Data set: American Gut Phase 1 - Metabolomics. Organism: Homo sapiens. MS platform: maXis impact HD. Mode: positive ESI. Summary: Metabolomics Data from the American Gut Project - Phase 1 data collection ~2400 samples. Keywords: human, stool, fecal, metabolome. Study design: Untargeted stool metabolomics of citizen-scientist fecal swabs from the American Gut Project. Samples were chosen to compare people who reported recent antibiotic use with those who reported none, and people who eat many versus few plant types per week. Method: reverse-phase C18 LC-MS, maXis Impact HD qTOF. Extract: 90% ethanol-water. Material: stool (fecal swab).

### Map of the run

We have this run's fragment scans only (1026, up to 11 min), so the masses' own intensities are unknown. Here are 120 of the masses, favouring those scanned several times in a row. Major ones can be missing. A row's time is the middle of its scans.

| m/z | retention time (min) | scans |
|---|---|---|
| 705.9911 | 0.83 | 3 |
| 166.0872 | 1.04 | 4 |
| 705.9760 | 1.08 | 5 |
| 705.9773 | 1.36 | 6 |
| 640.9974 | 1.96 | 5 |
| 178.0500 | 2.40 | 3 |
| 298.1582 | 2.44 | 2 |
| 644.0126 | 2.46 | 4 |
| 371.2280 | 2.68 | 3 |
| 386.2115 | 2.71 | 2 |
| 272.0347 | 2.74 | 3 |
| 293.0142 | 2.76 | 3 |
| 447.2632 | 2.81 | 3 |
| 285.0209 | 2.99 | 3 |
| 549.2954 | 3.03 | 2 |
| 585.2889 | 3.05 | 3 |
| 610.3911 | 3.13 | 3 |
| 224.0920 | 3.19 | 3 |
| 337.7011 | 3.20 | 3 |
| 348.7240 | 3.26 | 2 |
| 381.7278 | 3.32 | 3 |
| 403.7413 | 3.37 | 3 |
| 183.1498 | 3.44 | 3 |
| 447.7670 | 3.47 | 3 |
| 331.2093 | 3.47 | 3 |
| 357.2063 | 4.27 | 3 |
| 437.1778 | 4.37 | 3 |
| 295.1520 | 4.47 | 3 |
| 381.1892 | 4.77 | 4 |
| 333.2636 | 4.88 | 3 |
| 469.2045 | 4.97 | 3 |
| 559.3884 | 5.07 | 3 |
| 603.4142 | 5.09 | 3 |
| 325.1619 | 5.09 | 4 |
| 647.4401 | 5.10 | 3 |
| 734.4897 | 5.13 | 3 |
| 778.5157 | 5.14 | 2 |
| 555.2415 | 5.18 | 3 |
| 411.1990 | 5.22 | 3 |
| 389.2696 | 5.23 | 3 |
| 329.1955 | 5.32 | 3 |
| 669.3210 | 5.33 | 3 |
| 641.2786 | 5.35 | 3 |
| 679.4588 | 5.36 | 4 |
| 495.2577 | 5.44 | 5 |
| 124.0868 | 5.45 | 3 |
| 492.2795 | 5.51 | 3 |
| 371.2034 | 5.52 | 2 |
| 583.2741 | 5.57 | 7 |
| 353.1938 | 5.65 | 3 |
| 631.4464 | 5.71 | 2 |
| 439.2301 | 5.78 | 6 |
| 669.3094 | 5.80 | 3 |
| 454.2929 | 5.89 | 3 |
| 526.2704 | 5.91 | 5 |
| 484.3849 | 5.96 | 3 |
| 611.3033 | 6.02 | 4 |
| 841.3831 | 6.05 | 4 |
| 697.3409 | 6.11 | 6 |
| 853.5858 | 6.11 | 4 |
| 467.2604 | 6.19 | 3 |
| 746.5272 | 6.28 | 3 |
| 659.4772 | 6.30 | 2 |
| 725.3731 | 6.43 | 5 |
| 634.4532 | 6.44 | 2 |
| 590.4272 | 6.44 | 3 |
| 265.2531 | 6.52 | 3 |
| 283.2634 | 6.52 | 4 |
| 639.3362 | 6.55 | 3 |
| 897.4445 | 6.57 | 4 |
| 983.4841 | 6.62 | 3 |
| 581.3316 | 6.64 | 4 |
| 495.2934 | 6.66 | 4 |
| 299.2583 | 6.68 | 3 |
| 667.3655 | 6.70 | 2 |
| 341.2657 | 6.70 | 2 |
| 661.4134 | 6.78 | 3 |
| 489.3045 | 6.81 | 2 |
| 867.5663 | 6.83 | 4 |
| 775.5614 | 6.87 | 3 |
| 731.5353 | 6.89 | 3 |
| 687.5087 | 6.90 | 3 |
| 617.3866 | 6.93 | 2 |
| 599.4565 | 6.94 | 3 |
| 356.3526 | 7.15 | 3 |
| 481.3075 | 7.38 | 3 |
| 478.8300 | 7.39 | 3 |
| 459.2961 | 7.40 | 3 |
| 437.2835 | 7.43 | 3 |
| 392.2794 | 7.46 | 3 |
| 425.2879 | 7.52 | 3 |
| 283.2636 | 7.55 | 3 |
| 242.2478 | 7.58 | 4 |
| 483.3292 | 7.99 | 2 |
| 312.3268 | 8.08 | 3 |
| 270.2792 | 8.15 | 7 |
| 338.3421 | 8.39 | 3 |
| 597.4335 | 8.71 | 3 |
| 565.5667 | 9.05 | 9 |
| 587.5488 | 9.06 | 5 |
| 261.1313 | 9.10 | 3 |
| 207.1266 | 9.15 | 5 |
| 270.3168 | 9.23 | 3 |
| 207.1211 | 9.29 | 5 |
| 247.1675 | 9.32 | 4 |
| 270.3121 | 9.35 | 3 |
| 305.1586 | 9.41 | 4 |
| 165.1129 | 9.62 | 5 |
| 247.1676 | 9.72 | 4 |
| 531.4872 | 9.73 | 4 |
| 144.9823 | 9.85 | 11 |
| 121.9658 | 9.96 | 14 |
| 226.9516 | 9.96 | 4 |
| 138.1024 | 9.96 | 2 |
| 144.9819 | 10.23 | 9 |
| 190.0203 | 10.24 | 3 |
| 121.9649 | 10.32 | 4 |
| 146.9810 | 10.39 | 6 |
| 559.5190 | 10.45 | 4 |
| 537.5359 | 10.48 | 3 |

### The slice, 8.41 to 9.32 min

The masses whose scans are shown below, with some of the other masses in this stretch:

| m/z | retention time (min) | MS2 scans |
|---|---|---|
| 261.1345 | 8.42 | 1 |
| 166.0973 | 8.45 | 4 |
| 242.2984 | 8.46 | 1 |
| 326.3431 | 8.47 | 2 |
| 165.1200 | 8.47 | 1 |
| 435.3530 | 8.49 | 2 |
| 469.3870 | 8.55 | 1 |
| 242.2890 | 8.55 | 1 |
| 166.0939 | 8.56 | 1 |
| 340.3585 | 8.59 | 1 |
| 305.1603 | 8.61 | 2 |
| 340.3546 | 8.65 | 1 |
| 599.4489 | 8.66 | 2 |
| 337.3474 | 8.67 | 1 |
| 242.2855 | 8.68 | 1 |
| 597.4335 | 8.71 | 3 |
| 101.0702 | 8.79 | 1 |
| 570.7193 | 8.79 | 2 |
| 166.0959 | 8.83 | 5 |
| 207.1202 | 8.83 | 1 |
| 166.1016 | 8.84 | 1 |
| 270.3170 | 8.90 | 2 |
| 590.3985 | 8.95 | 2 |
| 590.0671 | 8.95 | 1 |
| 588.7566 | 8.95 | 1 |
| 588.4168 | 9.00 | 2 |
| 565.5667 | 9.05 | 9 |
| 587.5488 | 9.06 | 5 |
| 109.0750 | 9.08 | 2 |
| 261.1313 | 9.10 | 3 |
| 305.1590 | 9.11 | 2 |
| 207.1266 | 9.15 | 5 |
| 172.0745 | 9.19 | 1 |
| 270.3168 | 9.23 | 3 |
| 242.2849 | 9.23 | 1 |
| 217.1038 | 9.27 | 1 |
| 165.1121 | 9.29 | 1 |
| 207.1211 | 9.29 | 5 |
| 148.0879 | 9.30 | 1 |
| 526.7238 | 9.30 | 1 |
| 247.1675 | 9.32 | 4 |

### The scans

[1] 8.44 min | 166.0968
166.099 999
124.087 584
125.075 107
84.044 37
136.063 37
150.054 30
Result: Losses from the precursor: C2H2O to 124.087. Fragments with one fitting formula: 84.044 C4H6NO+. Ranked ion formulas (unconfirmed): C8H12N3O+ 0.18.

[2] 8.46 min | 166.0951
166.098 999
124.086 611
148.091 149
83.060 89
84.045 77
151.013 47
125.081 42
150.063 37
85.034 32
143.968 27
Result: Likely formula C8H11N3O ([M+H]+, ion C8H12N3O+).
Possible structures for C8H11N3O [M+H]+ (probability):
8% CC(=O)Nc1ccc(C)c(N)n1 (in silico)
4% CC(=O)Nc1cc(C)cc(N)n1 (in silico)
3% CC(=O)Nc1nc(N)ccc1C (in silico)
85% not listed
Assigned peaks:
166.098 = precursor
124.086 = C6H10N3+ loss of C2H2O
84.045 = C4H6NO+ loss of C4H6N2
83.060 = C4H7N2+ loss of C4H5NO

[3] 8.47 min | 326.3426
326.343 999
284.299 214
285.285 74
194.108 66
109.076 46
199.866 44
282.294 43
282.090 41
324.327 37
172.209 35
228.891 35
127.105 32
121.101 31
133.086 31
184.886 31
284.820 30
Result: Ion formula C21H44NO+; adduct and structure open. This scan alone may not settle the call.

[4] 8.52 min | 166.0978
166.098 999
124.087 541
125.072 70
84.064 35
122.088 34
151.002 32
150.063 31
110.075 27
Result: Likely formula C8H11N3O ([M+H]+, ion C8H12N3O+). Class: Organonitrogen compounds. This scan alone may not settle the call.
Assigned peaks:
166.098 = precursor
124.087 = C6H10N3+ loss of C2H2O

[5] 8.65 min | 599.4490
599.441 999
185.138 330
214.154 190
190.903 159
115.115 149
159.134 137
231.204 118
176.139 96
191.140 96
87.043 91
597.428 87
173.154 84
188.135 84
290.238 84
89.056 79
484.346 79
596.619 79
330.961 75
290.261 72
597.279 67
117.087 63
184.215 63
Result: Fragments with one fitting formula: 173.154 C10H21O2+, 87.043 C4H7O2+.

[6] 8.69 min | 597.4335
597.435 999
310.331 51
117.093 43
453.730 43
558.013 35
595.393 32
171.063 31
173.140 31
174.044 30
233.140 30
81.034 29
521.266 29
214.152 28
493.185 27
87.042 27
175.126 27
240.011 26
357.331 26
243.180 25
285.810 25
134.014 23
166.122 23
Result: Tentative composition C32H62NaO8+. This ion alone may not settle the call.

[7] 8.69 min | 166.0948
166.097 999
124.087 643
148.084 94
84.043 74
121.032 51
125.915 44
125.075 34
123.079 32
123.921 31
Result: Likely formula C8H11N3O ([M+H]+, ion C8H12N3O+).
Possible structures for C8H11N3O [M+H]+ (probability):
8% CC(=O)Nc1ccc(C)c(N)n1 (in silico)
4% CC(=O)Nc1cc(C)cc(N)n1 (in silico)
3% CC(=O)Nc1nc(N)ccc1C (in silico)
85% not listed
Assigned peaks:
166.097 = precursor
124.087 = C6H10N3+ loss of C2H2O
84.043 = C4H6NO+ loss of C4H6N2

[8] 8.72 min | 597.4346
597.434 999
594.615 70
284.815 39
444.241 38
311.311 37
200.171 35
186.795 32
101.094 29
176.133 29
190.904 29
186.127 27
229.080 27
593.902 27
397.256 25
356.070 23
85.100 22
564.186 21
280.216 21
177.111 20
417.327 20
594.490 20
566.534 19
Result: Tentative composition C32H62NaO8+. This ion alone may not settle the call.

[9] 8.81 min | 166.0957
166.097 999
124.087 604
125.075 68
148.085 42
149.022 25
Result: Likely formula C8H11N3O ([M+H]+, ion C8H12N3O+).
Possible structures for C8H11N3O [M+H]+ (probability):
8% CC(=O)Nc1ccc(C)c(N)n1 (in silico)
4% CC(=O)Nc1cc(C)cc(N)n1 (in silico)
3% CC(=O)Nc1nc(N)ccc1C (in silico)
85% not listed
Assigned peaks:
166.097 = precursor
124.087 = C6H10N3+ loss of C2H2O

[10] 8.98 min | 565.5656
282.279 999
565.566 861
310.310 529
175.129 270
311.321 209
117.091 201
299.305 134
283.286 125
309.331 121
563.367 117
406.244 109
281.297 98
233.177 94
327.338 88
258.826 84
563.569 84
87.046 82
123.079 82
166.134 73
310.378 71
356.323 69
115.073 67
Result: Tentative composition C36H73N2O2+.
Possible structures for C36H72N2O2 [M+H]+ (probability):
21% N-[2-(hexadecanoylamino)ethyl]octadecanamide, CCCCCCCCCCCCCCCCCC(=O)NCCNC(=O)CCCCCCCCCCCCCCC
6% N-[4-(hexadecanoylamino)butyl]hexadecanamide, CCCCCCCCCCCCCCCC(=O)NCCCCNC(=O)CCCCCCCCCCCCCCC
73% not listed
Assigned peaks:
565.566 = precursor
327.338 = C20H43N2O+
310.310 = C20H40NO+
299.305 = C18H39N2O+
282.279 = C18H36NO+
123.079 = C8H11O+
117.091 = C6H13O2+

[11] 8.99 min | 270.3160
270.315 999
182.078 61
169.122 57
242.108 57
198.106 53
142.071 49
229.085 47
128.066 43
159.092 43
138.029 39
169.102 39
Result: Tentative composition C18H40N+.

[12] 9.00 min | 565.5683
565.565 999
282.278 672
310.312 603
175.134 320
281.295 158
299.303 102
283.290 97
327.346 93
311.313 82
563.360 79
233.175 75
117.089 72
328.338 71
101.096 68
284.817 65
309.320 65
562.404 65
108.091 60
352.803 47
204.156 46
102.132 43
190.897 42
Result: Tentative composition C36H73N2O2+. This scan alone may not settle the call.
Possible structures for C36H72N2O2 [M+H]+ (probability):
25% N-[2-(hexadecanoylamino)ethyl]octadecanamide, CCCCCCCCCCCCCCCCCC(=O)NCCNC(=O)CCCCCCCCCCCCCCC
12% N-[4-(hexadecanoylamino)butyl]hexadecanamide, CCCCCCCCCCCCCCCC(=O)NCCCCNC(=O)CCCCCCCCCCCCCCC
63% not listed
Assigned peaks:
565.565 = precursor
310.312 = C20H40NO+
299.303 = C18H39N2O+
282.278 = C18H36NO+
281.295 = C18H37N2+
101.096 = C6H13O+

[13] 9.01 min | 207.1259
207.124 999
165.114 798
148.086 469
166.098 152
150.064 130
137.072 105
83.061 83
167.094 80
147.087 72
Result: Losses from the precursor: C2H2O to 165.114. Fragments with one fitting formula: 83.061 C4H7N2+.

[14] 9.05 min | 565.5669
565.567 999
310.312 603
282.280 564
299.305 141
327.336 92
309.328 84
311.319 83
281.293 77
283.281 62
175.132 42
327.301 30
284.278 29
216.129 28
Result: Ion formula C36H73N2O2+; adduct and structure open. Class: Fatty Acyls. This scan alone may not settle the call.
Assigned peaks:
565.567 = precursor
327.336 = C20H43N2O+
327.301 = C19H39N2O2+
299.305 = C18H39N2O+
282.280 = C18H36NO+
281.293 = C18H37N2+

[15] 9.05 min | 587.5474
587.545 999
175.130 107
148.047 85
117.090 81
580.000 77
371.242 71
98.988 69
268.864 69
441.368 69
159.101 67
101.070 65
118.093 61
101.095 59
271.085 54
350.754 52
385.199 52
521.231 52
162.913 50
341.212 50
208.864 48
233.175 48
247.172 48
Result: Tentative composition C36H72N2NaO2+. This ion alone may not settle the call.

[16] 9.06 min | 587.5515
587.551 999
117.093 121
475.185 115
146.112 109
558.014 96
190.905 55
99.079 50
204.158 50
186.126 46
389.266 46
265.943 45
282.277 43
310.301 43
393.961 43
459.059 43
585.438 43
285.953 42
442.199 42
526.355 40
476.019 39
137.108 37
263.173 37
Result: Tentative composition C36H72N2NaO2+. This ion alone may not settle the call.

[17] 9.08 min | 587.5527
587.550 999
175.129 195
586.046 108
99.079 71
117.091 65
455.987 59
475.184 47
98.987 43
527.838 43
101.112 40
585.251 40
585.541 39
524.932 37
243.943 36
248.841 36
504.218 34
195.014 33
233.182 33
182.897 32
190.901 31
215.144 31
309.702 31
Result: Fragments with one fitting formula: 117.091 C6H13O2+.

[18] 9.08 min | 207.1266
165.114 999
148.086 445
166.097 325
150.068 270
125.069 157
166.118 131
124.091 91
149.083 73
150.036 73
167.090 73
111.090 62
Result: Ion formula C10H15N4O+; adduct and structure open.

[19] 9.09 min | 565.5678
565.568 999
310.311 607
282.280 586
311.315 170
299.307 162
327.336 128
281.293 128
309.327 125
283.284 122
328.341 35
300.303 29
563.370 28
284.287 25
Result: Likely N-[2-(hexadecanoylamino)ethyl]octadecanamide, CCCCCCCCCCCCCCCCCC(=O)NCCNC(=O)CCCCCCCCCCCCCCC or a close isomer (C36H72N2O2, [M+H]+). Class: Fatty Acyls.
Assigned peaks:
565.568 = precursor
327.336 = C20H43N2O+
310.311 = C20H40NO+
309.327 = C20H41N2+
282.280 = C18H36NO+
281.293 = C18H37N2+

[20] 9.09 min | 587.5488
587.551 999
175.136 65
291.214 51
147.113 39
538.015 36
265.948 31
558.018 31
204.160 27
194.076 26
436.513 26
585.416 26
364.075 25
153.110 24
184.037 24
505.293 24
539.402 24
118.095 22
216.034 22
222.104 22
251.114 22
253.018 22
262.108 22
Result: Elutes with scan 19, and the two masses fit one molecule, C36H72N2O2, as [M+H]+ there and [M+Na]+ here. That would make the ion C36H72N2NaO2+.

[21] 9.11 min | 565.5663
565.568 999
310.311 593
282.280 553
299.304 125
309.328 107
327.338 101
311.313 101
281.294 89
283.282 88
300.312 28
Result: Likely N-[2-(hexadecanoylamino)ethyl]octadecanamide, CCCCCCCCCCCCCCCCCC(=O)NCCNC(=O)CCCCCCCCCCCCCCC or a close isomer (C36H72N2O2, [M+H]+). Class: Fatty Acyls.
Assigned peaks:
565.568 = precursor
327.338 = C20H43N2O+
310.311 = C20H40NO+
299.304 = C18H39N2O+
282.280 = C18H36NO+
281.294 = C18H37N2+

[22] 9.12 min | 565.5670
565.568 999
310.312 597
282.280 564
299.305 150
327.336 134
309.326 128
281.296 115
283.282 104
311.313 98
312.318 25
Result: Likely N-[2-(hexadecanoylamino)ethyl]octadecanamide, CCCCCCCCCCCCCCCCCC(=O)NCCNC(=O)CCCCCCCCCCCCCCC or a close isomer (C36H72N2O2, [M+H]+). Class: Fatty Acyls.
Assigned peaks:
565.568 = precursor
327.336 = C20H43N2O+
310.312 = C20H40NO+
309.326 = C20H41N2+
299.305 = C18H39N2O+
282.280 = C18H36NO+
281.296 = C18H37N2+

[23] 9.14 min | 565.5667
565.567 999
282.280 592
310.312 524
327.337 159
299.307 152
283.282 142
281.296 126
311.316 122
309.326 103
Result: Likely N-[2-(hexadecanoylamino)ethyl]octadecanamide, CCCCCCCCCCCCCCCCCC(=O)NCCNC(=O)CCCCCCCCCCCCCCC or a close isomer (C36H72N2O2, [M+H]+). Class: Fatty Acyls.
Assigned peaks:
565.567 = precursor
327.337 = C20H43N2O+
310.312 = C20H40NO+
309.326 = C20H41N2+
299.307 = C18H39N2O+
282.280 = C18H36NO+
281.296 = C18H37N2+

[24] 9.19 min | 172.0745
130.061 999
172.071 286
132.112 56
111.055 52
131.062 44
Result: Likely formula C6H9N3O3 ([M+H]+, ion C6H10N3O3+).
Assigned peaks:
172.071 = precursor
130.061 = C4H8N3O2+ loss of C2H2O
111.055 = C5H7N2O+ loss of CH3NO2

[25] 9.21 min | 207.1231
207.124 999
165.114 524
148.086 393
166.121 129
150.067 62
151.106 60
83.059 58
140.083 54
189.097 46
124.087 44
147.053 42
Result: Likely formula C10H14N4O ([M+H]+, ion C10H15N4O+).
Assigned peaks:
207.124 = precursor
166.121 = C8H14N4+•
165.114 = C8H13N4+ loss of C2H2O
148.086 = C8H10N3+ loss of C2H5NO
124.087 = C6H10N3+ loss of C4H5NO

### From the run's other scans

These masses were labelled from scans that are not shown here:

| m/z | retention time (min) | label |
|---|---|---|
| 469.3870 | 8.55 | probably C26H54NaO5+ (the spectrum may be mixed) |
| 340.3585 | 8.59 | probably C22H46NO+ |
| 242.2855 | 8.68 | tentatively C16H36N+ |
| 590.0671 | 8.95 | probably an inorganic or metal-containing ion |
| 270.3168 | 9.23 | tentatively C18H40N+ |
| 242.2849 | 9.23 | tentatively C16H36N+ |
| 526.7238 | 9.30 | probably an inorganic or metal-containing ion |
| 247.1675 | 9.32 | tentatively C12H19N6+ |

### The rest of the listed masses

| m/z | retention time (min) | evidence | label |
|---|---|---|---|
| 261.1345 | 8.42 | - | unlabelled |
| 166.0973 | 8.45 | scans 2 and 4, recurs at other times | probably C8H11N3O [M+H]+ (perhaps background, or a peak's tail) |
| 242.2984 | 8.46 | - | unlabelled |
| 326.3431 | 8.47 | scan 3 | probably C21H44NO+ |
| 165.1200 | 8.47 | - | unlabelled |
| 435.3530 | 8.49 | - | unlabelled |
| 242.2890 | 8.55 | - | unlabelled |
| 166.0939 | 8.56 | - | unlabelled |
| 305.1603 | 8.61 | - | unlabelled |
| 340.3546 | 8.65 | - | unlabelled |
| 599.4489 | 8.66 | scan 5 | unlabelled |
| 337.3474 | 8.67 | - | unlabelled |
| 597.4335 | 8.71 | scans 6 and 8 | tentatively C32H62NaO8+ |
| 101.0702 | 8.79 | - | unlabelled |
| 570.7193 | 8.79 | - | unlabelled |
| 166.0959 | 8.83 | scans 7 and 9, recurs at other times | probably C8H11N3O [M+H]+ (perhaps background, or a peak's tail) |
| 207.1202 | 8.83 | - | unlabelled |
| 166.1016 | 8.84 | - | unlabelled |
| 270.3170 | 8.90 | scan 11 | tentatively C18H40N+ |
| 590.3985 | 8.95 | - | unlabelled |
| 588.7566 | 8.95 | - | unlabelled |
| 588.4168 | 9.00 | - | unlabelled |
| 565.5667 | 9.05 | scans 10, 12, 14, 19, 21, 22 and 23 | likely N-[2-(hexadecanoylamino)ethyl]octadecanamide or an isomer, C36H72N2O2 [M+H]+, usually a lab contaminant |
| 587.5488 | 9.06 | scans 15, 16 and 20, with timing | probably [M+Na]+ of the molecule that gives 565.5667 (likely N-[2-(hexadecanoylamino)ethyl]octadecanamide or an isomer), usually a lab contaminant |
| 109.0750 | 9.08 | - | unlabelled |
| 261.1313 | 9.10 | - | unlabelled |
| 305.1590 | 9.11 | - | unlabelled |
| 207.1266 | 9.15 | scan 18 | probably C10H15N4O+ |
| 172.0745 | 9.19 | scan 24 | probably C6H9N3O3 [M+H]+ |
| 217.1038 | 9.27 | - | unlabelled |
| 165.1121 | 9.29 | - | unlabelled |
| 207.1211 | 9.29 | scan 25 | probably C10H14N4O [M+H]+ |
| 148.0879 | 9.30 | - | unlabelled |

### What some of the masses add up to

- At 9.05 min, 2 masses probably come from one molecule, likely N-[2-(hexadecanoylamino)ethyl]octadecanamide or an isomer (C36H72N2O2), usually a lab contaminant: 565.5667 [M+H]+ and 587.5488 [M+Na]+.